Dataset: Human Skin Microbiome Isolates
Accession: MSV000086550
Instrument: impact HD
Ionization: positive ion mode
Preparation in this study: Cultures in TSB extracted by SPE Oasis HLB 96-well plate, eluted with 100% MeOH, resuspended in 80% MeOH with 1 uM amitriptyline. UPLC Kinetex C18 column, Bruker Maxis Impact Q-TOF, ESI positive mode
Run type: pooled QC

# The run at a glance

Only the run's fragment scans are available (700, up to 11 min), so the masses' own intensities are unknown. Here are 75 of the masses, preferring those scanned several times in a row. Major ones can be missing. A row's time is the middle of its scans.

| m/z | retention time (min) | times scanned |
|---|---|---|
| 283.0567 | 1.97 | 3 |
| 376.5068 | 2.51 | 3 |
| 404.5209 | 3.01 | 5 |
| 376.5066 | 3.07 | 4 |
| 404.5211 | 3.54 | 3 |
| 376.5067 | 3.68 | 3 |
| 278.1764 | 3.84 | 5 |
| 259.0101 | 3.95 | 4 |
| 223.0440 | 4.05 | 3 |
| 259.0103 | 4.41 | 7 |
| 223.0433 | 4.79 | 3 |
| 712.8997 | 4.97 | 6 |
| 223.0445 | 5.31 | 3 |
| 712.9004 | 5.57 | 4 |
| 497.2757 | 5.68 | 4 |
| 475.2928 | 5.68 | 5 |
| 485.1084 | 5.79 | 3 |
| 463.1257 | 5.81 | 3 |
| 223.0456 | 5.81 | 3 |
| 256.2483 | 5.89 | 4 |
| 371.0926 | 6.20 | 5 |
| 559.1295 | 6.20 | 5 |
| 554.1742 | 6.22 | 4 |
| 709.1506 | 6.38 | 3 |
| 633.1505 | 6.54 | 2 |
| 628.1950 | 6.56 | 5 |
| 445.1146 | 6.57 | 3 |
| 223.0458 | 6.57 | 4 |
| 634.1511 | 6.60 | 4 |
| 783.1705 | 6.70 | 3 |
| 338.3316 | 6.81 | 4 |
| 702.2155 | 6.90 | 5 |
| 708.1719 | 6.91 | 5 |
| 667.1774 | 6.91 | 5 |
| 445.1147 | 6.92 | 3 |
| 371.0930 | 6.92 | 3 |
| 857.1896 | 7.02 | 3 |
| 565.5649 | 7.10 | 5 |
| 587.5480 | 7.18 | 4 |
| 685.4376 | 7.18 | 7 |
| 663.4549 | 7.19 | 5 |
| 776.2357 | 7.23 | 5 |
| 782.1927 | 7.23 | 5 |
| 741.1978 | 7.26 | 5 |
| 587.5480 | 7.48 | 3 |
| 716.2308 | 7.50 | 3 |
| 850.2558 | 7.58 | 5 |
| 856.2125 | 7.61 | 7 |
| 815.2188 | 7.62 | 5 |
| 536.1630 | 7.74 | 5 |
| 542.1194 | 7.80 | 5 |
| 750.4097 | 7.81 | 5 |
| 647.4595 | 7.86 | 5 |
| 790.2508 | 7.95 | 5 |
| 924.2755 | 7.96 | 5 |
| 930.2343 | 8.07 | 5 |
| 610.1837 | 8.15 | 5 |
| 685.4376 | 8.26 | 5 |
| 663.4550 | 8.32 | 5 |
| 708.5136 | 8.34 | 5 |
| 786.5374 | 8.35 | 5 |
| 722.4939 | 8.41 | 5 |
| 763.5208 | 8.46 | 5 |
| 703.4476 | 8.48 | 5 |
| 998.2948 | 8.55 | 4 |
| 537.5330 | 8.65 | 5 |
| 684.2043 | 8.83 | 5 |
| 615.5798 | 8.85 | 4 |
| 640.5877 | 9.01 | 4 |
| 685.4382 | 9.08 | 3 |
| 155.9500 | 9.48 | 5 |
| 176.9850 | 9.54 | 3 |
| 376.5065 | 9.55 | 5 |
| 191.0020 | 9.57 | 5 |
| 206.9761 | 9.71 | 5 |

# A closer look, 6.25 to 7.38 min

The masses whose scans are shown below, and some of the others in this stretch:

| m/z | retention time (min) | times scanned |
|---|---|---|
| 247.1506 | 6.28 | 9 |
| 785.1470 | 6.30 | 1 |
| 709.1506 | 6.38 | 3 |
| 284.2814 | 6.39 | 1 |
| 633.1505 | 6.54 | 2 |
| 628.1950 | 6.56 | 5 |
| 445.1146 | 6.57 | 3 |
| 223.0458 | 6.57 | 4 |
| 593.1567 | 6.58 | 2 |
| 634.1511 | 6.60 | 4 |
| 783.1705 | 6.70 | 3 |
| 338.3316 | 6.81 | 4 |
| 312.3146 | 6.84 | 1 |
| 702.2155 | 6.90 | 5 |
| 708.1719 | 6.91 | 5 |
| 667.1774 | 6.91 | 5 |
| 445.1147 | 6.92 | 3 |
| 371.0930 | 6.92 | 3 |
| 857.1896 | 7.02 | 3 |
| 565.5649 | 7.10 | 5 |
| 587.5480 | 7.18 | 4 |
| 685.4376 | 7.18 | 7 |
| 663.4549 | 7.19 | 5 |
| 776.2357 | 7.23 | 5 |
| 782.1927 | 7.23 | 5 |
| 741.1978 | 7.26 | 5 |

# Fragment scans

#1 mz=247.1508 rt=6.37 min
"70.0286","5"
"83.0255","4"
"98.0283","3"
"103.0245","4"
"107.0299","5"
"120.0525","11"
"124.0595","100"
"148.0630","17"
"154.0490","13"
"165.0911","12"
No confident match or formula.

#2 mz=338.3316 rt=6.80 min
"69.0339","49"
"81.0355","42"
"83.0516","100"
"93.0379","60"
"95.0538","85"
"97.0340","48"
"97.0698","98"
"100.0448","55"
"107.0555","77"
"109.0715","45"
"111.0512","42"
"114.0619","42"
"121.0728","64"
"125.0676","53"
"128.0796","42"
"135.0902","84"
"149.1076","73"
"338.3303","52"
Unknown.

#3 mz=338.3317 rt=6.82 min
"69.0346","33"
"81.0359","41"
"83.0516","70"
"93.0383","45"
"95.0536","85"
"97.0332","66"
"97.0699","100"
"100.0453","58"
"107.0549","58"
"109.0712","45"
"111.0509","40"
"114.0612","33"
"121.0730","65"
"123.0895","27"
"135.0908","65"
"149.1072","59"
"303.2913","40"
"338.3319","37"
No confident match or formula.

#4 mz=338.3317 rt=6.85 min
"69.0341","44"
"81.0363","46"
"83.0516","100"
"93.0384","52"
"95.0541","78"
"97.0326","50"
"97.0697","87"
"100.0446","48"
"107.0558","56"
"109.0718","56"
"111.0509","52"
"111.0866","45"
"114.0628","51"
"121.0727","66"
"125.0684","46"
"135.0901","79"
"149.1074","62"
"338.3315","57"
No annotation.

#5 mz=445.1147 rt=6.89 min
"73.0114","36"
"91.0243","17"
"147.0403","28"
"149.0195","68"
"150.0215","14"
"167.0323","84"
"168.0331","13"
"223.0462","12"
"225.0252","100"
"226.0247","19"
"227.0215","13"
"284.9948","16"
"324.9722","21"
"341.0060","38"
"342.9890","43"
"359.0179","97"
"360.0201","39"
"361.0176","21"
Ranked ion formulas (unconfirmed): C23H17N4O6+ 0.10.

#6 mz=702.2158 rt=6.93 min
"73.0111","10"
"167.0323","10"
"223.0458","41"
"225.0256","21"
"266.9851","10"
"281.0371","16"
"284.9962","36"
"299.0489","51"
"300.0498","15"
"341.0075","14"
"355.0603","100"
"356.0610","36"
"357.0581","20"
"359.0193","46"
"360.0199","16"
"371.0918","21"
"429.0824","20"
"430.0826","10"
Ranked ion formulas (unconfirmed): C33H40N3O10S2+ 0.11.

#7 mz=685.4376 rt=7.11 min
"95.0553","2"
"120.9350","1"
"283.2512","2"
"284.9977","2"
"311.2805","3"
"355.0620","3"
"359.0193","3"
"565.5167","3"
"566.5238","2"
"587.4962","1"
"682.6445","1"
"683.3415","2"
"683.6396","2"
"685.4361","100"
Tentative composition C37H67O7P2+. This scan alone may not settle the call.

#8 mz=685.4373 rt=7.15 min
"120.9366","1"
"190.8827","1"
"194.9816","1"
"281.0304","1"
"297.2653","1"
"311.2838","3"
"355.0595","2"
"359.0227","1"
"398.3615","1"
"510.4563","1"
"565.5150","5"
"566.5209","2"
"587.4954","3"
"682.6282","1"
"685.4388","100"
Tentative composition C37H67O7P2+. This scan alone may not settle the call.

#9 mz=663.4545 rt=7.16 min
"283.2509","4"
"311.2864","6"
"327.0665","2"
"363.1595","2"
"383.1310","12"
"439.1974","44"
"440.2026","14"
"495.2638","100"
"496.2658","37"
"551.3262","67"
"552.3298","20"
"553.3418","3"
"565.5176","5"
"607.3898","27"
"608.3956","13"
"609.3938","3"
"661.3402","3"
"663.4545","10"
Likely Tris(2,4-di-tert-butylphenyl)phosphate, CC(C)(C)c1ccc(OP(=O)(Oc2ccc(C(C)(C)C)cc2C(C)(C)C)Oc2ccc(C(C)(C)C)cc2C(C)(C)C)c(C(C)(C)C)c1 (C42H63O4P, [M+H]+).

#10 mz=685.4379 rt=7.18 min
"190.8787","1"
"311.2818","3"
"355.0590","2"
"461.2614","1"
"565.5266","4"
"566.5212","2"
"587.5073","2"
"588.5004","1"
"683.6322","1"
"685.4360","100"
Elutes with scan 9, and together they fit one molecule, C42H63O4P, as [M+H]+ there and [M+Na]+ here. Without that clue: Tentative composition C37H67O7P2+. This scan alone may not settle the call.

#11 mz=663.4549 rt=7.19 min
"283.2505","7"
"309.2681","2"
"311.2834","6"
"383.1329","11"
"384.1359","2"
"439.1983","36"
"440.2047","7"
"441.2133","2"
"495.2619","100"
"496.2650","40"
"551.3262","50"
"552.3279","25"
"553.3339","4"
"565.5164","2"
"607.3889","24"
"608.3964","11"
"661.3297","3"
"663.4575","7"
Ion formula C42H64O4P+; adduct and structure open. This scan alone may not settle the call.

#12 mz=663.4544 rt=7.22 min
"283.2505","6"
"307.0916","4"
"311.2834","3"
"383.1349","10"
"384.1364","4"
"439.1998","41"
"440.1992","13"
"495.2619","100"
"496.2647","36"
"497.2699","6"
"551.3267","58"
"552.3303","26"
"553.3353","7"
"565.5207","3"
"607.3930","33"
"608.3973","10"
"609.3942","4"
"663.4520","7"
Ion formula C42H64O4P+; adduct and structure open. This scan alone may not settle the call.

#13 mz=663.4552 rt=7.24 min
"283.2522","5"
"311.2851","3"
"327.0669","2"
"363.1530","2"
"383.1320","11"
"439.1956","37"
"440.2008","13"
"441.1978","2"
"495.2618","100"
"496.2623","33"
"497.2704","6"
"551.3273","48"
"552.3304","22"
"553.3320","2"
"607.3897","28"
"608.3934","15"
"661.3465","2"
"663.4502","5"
Ion formula C42H64O4P+; adduct and structure open. This scan alone may not settle the call.

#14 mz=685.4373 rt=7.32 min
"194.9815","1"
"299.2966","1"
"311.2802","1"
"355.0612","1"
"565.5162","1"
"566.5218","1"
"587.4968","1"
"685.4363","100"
Appears at about the same time as scan 9, and together they fit one molecule, C42H63O4P, as [M+H]+ there and [M+Na]+ here. Without that clue: Tentative composition C37H67O7P2+. This scan alone may not settle the call.

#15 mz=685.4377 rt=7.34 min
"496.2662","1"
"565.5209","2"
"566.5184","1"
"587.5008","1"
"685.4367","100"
Elutes with scan 9, and the two masses fit one molecule, C42H63O4P, as [M+H]+ there and [M+Na]+ here. That would make the ion C42H63NaO4P+.

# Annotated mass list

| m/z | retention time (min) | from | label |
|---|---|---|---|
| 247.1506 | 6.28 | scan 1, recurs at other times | unassigned (perhaps background, or a peak's tail) |
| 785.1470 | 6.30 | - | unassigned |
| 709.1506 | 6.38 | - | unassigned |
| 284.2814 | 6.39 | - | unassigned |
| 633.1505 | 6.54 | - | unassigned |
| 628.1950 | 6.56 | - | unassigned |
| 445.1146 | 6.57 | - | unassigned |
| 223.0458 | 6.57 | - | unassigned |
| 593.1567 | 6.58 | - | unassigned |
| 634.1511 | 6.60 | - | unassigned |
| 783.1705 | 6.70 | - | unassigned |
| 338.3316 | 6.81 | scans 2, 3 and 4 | unassigned |
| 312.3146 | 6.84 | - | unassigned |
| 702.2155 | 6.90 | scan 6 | unassigned |
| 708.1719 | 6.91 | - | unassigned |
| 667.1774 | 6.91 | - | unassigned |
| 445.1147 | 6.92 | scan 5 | unassigned |
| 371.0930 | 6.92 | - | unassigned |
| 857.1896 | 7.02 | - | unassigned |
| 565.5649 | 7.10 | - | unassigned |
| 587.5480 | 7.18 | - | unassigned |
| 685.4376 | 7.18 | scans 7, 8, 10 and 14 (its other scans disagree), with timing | tentatively C37H67O7P2+, though it may just be [M+Na]+ of the molecule that gives 663.4549 (likely Tris(2,4-di-tert-butylphenyl)phosphate), usually a lab contaminant |
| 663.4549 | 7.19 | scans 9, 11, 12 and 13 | likely Tris(2,4-di-tert-butylphenyl)phosphate, C42H63O4P [M+H]+, usually a lab contaminant |
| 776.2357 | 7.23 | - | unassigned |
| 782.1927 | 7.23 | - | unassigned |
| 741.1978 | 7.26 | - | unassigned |